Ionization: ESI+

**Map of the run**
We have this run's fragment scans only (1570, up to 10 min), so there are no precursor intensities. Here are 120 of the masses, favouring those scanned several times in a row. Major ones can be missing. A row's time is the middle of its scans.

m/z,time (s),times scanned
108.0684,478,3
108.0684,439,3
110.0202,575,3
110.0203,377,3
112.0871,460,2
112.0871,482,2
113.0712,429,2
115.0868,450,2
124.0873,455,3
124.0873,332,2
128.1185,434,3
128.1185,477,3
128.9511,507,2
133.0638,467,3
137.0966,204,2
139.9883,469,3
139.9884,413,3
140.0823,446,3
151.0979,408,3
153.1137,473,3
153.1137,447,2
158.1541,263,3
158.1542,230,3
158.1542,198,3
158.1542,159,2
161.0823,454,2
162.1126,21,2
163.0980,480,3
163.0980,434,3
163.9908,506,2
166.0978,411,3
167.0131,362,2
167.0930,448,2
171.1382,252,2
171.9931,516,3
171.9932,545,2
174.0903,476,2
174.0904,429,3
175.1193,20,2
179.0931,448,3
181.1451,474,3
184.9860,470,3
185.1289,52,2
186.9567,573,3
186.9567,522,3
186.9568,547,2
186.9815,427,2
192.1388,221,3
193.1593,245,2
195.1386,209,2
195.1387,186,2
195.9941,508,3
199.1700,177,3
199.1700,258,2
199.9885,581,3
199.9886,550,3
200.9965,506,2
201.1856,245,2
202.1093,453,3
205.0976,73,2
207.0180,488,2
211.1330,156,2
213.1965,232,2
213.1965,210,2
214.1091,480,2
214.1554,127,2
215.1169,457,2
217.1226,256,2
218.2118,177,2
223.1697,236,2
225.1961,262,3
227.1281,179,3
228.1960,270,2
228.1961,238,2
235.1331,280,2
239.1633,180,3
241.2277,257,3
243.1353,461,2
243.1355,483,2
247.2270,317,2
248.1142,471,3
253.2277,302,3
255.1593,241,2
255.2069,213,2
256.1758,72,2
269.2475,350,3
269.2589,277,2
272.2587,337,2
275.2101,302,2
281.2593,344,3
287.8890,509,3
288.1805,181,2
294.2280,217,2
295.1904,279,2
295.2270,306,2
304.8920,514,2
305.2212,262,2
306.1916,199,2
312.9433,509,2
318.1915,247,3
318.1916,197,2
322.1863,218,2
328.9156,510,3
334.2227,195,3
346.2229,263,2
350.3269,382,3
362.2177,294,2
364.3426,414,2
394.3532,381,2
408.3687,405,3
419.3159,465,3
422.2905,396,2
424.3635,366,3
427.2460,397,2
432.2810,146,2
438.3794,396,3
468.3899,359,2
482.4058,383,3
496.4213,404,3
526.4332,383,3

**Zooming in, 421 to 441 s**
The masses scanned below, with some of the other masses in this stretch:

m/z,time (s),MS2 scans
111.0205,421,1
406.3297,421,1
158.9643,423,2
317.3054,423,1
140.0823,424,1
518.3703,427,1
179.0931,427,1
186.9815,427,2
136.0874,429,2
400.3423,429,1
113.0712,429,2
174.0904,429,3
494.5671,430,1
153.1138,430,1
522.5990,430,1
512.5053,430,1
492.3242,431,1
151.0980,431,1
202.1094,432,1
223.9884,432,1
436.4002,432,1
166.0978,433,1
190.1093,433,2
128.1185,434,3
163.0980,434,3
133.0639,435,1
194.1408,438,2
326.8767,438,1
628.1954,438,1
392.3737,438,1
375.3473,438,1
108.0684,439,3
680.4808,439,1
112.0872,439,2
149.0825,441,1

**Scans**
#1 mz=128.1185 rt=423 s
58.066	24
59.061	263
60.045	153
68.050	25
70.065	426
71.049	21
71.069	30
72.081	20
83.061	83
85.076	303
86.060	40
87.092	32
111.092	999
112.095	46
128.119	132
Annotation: The ion is C6H14N3+. Estimated probability 1.00.
Possible structures for C6H13N3 [M+H]+ (probability):
2-(2-methyl-4,5-dihydroimidazol-1-yl)ethanamine, CC1=NCCN1CCN (0.10)
other (0.90)
Peaks:
m/z 128.119 precursor
m/z 111.092 C6H11N2+
m/z 85.076 C4H9N2+
m/z 83.061 C4H7N2+
m/z 70.065 C4H8N+
m/z 59.061 C2H7N2+

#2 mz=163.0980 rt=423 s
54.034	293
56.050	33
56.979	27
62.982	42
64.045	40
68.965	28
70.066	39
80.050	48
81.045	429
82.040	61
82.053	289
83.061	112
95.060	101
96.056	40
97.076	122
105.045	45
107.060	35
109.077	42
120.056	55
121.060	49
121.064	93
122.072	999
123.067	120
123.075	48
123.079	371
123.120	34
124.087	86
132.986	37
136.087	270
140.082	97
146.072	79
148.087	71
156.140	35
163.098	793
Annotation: The ion is C8H11N4+. Estimated probability 1.00.
Peaks:
m/z 163.098 precursor
m/z 146.072 C8H8N3+
m/z 136.087 C7H10N3+
m/z 124.087 C6H10N3+
m/z 123.079 C6H9N3+•
m/z 123.067 C5H7N4+
m/z 122.072 C6H8N3+
m/z 120.056 C6H6N3+
m/z 109.077 C6H9N2+
m/z 105.045 C6H5N2+
m/z 97.076 C5H9N2+
m/z 96.056 C4H6N3+
m/z 95.060 C5H7N2+
m/z 83.061 C4H7N2+
m/z 82.040 C3H4N3+
m/z 81.045 C4H5N2+
m/z 80.050 C5H6N+
m/z 54.034 C3H4N+

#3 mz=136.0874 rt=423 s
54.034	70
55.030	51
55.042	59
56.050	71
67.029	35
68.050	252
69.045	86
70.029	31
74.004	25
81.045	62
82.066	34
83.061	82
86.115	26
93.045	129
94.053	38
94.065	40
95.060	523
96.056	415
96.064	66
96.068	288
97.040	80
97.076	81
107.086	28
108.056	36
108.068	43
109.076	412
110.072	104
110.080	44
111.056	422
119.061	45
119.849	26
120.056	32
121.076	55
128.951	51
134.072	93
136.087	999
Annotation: The ion is C7H10N3+. Estimated probability 0.94.
Peaks:
m/z 136.087 precursor
m/z 120.056 C6H6N3+
m/z 119.061 C7H7N2+
m/z 110.072 C5H8N3+
m/z 109.076 C6H9N2+
m/z 108.056 C5H6N3+
m/z 97.076 C5H9N2+
m/z 96.056 C4H6N3+
m/z 95.060 C5H7N2+
m/z 94.065 C6H8N+
m/z 93.045 C5H5N2+
m/z 83.061 C4H7N2+
m/z 82.066 C5H8N+
m/z 81.045 C4H5N2+
m/z 69.045 C3H5N2+
m/z 68.050 C4H6N+
m/z 67.029 C3H3N2+
m/z 56.050 C3H6N+
m/z 55.030 C2H3N2+
m/z 54.034 C3H4N+

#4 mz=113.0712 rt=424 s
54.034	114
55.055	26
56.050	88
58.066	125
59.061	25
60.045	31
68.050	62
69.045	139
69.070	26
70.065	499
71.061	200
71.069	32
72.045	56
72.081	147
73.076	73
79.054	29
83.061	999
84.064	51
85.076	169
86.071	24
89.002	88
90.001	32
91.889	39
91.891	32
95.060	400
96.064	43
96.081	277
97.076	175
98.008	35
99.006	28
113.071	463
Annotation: The ion is C5H9N2O+. Estimated probability 1.00.
Peaks:
m/z 113.071 precursor
m/z 95.060 C5H7N2+
m/z 85.076 C4H9N2+
m/z 83.061 C4H7N2+
m/z 72.045 C3H6NO+
m/z 71.061 C3H7N2+
m/z 70.065 C4H8N+
m/z 69.045 C3H5N2+
m/z 68.050 C4H6N+
m/z 58.066 C3H8N+
m/z 56.050 C3H6N+
m/z 54.034 C3H4N+

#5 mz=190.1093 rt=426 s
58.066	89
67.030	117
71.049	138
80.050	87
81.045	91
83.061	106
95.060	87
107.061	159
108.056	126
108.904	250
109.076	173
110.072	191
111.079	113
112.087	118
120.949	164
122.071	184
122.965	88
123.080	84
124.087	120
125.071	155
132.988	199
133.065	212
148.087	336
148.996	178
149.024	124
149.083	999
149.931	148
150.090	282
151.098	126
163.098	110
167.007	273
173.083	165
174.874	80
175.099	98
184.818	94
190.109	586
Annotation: The ion is C9H12N5+. Estimated probability 0.99.
Peaks:
m/z 190.109 precursor
m/z 173.083 C9H9N4+
m/z 163.098 C8H11N4+
m/z 151.098 C7H11N4+
m/z 150.090 C7H10N4+•
m/z 149.083 C7H9N4+
m/z 148.087 C8H10N3+
m/z 124.087 C6H10N3+
m/z 122.071 C6H8N3+
m/z 112.087 C5H10N3+
m/z 110.072 C5H8N3+
m/z 109.076 C6H9N2+
m/z 108.056 C5H6N3+
m/z 107.061 C6H7N2+
m/z 95.060 C5H7N2+
m/z 83.061 C4H7N2+
m/z 81.045 C4H5N2+
m/z 80.050 C5H6N+
m/z 67.030 C3H3N2+
m/z 58.066 C3H8N+

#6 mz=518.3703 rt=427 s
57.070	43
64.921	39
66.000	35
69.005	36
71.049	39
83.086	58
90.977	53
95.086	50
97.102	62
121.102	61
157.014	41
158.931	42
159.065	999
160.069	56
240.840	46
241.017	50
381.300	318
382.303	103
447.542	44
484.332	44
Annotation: C27H52NO8+; most likely C27H48O8 as [M+NH4]+. No structure assigned. Estimated probability 0.74.
Possible structures for C27H48O8 [M+NH4]+ (probability):
2,3-diacetyloxypropyl 12-acetyloxyoctadecanoate, CCCCCCC(CCCCCCCCCCC(=O)OCC(COC(C)=O)OC(C)=O)OC(C)=O (0.28)
1,3-diacetyloxypropan-2-yl 10-acetyloxyoctadecanoate, CCCCCCCCC(CCCCCCCCC(=O)OC(COC(C)=O)COC(C)=O)OC(C)=O (0.09)
CCCCCCCC(CCCCCCCCCC(=O)OCC(COC(C)=O)OC(C)=O)OC(C)=O (0.09)
2,3-diacetyloxypropyl 10-acetyloxyoctadecanoate, CCCCCCCCC(CCCCCCCCC(=O)OCC(COC(C)=O)OC(C)=O)OC(C)=O (0.08)
2,3-diacetyloxypropyl 9-acetyloxyoctadecanoate, CCCCCCCCCC(CCCCCCCC(=O)OCC(COC(C)=O)OC(C)=O)OC(C)=O (0.06)
other (0.40)
Peaks:
m/z 381.300 C23H41O4+
m/z 159.065 C7H11O4+
m/z 157.014 C6H5O5+
m/z 121.102 C9H13+
m/z 97.102 C7H13+
m/z 95.086 C7H11+
m/z 83.086 C6H11+
m/z 57.070 C4H9+

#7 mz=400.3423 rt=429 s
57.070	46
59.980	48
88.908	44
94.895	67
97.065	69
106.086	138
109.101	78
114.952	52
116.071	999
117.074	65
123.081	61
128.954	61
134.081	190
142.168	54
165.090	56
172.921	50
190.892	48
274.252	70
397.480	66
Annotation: Formula candidates: C23H46NO4+ 0.70. If C23H46NO4+: assigned ions: 165.090 C10H13O2+, 134.081 C5H12NO3+, 123.081 C8H11O+, 116.071 C5H10NO2+, 109.101 C8H13+, 106.086 C4H12NO2+, 97.065 C6H9O+, 57.070 C4H9+. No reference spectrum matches.

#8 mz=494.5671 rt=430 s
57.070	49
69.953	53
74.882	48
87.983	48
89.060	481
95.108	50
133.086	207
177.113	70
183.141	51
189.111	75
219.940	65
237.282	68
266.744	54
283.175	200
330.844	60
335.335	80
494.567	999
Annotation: By mass alone: 133.086 C6H13O3+, 89.060 C4H9O2+, 57.070 C4H9+. Possible markers: 133.086 (polyethylene glycol unit), 89.060 (polyethylene glycol unit). Formula: undetermined. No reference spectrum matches.

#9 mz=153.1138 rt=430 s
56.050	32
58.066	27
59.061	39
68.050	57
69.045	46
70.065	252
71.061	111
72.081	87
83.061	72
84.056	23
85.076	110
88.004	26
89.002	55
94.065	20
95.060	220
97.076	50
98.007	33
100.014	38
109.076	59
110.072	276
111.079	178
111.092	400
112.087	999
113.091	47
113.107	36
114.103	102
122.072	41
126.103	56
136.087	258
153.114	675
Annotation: The ion is C7H13N4+. Estimated probability 1.00.
Peaks:
m/z 153.114 precursor
m/z 136.087 C7H10N3+
m/z 126.103 C6H12N3+
m/z 122.072 C6H8N3+
m/z 114.103 C5H12N3+
m/z 112.087 C5H10N3+
m/z 111.092 C6H11N2+
m/z 110.072 C5H8N3+
m/z 109.076 C6H9N2+
m/z 97.076 C5H9N2+
m/z 95.060 C5H7N2+
m/z 85.076 C4H9N2+
m/z 83.061 C4H7N2+
m/z 72.081 C4H10N+
m/z 71.061 C3H7N2+
m/z 70.065 C4H8N+
m/z 69.045 C3H5N2+
m/z 68.050 C4H6N+

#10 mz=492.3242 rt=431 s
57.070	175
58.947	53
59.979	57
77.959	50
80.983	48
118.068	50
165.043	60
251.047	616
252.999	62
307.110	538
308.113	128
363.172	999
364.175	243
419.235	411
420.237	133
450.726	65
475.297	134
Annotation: [M+NH4]+ of C28H43O4P; best candidate, uncertain: bis(2,4-ditert-butylphenyl) hydrogen phosphate, CC(C)(C)c1ccc(OP(=O)(O)Oc2ccc(C(C)(C)C)cc2C(C)(C)C)c(C(C)(C)C)c1. Estimated probability 0.63. Likely class: Organic phosphoric acids and derivatives.
Possible structures for C28H43O4P [M+NH4]+ (probability):
bis(2,4-ditert-butylphenyl) hydrogen phosphate, CC(C)(C)c1ccc(OP(=O)(O)Oc2ccc(C(C)(C)C)cc2C(C)(C)C)c(C(C)(C)C)c1 (0.63)
bis(2,6-ditert-butylphenyl) hydrogen phosphate, CC(C)(C)c1cccc(C(C)(C)C)c1OP(=O)(O)Oc1c(C(C)(C)C)cccc1C(C)(C)C (0.04)
bis(3,5-ditert-butylphenyl) hydrogen phosphate, CC(C)(C)c1cc(OP(=O)(O)Oc2cc(C(C)(C)C)cc(C(C)(C)C)c2)cc(C(C)(C)C)c1 (0.03)
other (0.30)
Peaks:
m/z 475.297 C28H44O4P+
m/z 419.235 C24H36O4P+
m/z 363.172 C20H28O4P+
m/z 307.110 C16H20O4P+
m/z 251.047 C12H12O4P+
m/z 57.070 C4H9+

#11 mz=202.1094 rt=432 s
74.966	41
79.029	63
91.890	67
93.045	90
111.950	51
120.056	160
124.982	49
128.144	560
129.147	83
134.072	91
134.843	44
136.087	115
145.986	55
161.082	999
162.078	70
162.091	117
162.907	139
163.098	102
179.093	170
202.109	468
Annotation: The ion is C10H12N5+. Estimated probability 0.98.
Peaks:
m/z 202.109 precursor
m/z 163.098 C8H11N4+
m/z 162.091 C8H10N4+•
m/z 162.078 C7H8N5+
m/z 161.082 C8H9N4+
m/z 136.087 C7H10N3+
m/z 134.072 C7H8N3+
m/z 120.056 C6H6N3+
m/z 93.045 C5H5N2+
m/z 79.029 C4H3N2+

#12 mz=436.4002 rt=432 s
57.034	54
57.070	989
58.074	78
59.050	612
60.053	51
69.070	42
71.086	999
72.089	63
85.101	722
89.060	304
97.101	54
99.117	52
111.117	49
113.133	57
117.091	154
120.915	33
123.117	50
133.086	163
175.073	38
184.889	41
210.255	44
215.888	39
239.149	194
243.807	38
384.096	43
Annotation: [M+NH4]+ of C24H50O5; a weak lead is CCCCCCCCCCCCOCC(C)OCC(C)OCC(C)OCC(C)O or something close to it. Estimated probability 0.56. Likely class: Organooxygen compounds.
Peaks:
m/z 123.117 C9H15+
m/z 117.091 C6H13O2+
m/z 113.133 C8H17+
m/z 111.117 C8H15+
m/z 99.117 C7H15+
m/z 97.101 C7H13+
m/z 85.101 C6H13+
m/z 71.086 C5H11+
m/z 69.070 C5H9+
m/z 59.050 C3H7O+
m/z 57.070 C4H9+
m/z 57.034 C3H5O+

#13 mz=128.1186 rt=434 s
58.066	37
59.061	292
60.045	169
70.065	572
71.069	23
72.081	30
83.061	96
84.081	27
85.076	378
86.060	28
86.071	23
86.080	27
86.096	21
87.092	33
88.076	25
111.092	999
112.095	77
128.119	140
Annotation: The ion is C6H14N3+. Estimated probability 1.00.
Possible structures for C6H13N3 [M+H]+ (probability):
2-(2-methyl-4,5-dihydroimidazol-1-yl)ethanamine, CC1=NCCN1CCN (0.10)
other (0.90)
Peaks:
m/z 128.119 precursor
m/z 111.092 C6H11N2+
m/z 85.076 C4H9N2+
m/z 83.061 C4H7N2+
m/z 70.065 C4H8N+
m/z 59.061 C2H7N2+

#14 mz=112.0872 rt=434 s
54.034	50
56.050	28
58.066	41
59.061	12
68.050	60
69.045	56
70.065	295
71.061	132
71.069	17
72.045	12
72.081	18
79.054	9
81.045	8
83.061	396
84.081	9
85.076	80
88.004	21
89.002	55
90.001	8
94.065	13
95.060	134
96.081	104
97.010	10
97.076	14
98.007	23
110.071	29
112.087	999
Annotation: The ion is C5H10N3+. Estimated probability 1.00.
Peaks:
m/z 112.087 precursor
m/z 95.060 C5H7N2+
m/z 85.076 C4H9N2+
m/z 83.061 C4H7N2+
m/z 72.081 C4H10N+
m/z 71.061 C3H7N2+
m/z 70.065 C4H8N+
m/z 69.045 C3H5N2+
m/z 68.050 C4H6N+
m/z 58.066 C3H8N+
m/z 56.050 C3H6N+
m/z 54.034 C3H4N+

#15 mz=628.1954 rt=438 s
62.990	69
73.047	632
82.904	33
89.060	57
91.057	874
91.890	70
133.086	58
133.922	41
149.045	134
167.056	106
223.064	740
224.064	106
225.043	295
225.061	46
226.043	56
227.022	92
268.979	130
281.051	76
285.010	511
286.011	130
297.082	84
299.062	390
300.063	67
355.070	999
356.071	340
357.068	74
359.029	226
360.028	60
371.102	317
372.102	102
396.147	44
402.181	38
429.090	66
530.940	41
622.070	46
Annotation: Reads as siloxane background ion. Estimated probability 0.95.

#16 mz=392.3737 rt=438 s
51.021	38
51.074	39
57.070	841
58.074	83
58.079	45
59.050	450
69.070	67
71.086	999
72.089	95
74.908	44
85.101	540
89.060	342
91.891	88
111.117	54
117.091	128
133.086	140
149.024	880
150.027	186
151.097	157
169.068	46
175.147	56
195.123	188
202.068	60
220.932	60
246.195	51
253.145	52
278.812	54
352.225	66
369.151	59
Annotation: C22H50NO4+; most likely C22H46O4 as [M+NH4]+. No structure assigned. Estimated probability 0.72.
Possible structures for C22H46O4 [M+NH4]+ (probability):
2-[2-(2-hexadecoxyethoxy)ethoxy]ethanol, CCCCCCCCCCCCCCCCOCCOCCOCCO (0.24)
CCCCCCCCCCCCCOCC(C)OCC(C)OCC(C)O (in silico) (0.06)
other (0.70)
Peaks:
m/z 151.097 C6H15O4+
m/z 117.091 C6H13O2+
m/z 111.117 C8H15+
m/z 85.101 C6H13+
m/z 71.086 C5H11+
m/z 69.070 C5H9+
m/z 59.050 C3H7O+
m/z 57.070 C4H9+

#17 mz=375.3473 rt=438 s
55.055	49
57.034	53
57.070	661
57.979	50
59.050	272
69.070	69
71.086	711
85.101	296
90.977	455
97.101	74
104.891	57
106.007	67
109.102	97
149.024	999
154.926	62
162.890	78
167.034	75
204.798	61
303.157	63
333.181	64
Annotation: Appears at about the same time as scan 16, and together they fit one molecule, C22H46O4, as [M+NH4]+ there and [M+H]+ here. So this ion is probably C22H47O4+.
Possible structures for C22H46O4 [M+H]+ (probability):
CCCCCCCCCCCCCOCC(C)OCC(C)OCC(C)O (in silico) (0.08)
2-[2-[2-(11-methyldodecoxy)propoxy]propoxy]propan-1-ol, CC(C)CCCCCCCCCCOC(C)COC(C)COC(C)CO (0.06)
other (0.86)
Peaks:
m/z 109.102 C8H13+
m/z 97.101 C7H13+
m/z 85.101 C6H13+
m/z 71.086 C5H11+
m/z 69.070 C5H9+
m/z 59.050 C3H7O+
m/z 57.070 C4H9+
m/z 57.034 C3H5O+
m/z 55.055 C4H7+

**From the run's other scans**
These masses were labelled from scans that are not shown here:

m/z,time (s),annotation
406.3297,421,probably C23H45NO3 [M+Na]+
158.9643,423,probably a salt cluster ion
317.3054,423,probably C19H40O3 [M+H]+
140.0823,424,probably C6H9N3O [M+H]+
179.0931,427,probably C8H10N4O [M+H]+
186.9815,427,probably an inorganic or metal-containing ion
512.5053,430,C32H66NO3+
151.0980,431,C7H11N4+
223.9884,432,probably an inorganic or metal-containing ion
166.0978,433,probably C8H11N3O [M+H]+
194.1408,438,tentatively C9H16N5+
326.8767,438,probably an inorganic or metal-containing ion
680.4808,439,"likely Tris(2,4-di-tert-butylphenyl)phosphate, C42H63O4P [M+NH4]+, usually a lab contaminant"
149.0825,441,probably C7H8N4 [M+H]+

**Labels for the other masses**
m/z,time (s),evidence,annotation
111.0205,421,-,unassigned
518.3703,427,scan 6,probably C27H48O8 [M+NH4]+
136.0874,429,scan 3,C7H10N3+
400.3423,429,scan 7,unassigned
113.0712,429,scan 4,C5H9N2O+
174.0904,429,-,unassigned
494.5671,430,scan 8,unassigned
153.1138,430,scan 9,C7H13N4+
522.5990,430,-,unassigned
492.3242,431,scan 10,"tentatively bis(2,4-ditert-butylphenyl) hydrogen phosphate, C28H43O4P [M+NH4]+, usually a lab contaminant"
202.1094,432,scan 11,C10H12N5+
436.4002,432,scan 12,"tentatively CCCCCCCCCCCCOCC(C)OCC(C)OCC(C)OCC(C)O or an isomer, C24H50O5 [M+NH4]+, usually a lab contaminant"
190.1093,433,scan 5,C9H12N5+
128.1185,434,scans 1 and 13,C6H14N3+
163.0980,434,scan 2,C8H11N4+
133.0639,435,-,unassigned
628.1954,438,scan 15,probably a siloxane background ion
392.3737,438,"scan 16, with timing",probably [M+NH4]+ of the molecule that gives 375.3473 (C22H46O4)
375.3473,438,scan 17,probably C22H46O4 [M+H]+
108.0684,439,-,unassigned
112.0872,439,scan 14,C5H10N3+

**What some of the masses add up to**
- At 438 s, 2 masses probably come from one molecule, C22H46O4: 375.3473 [M+H]+ and 392.3737 [M+NH4]+.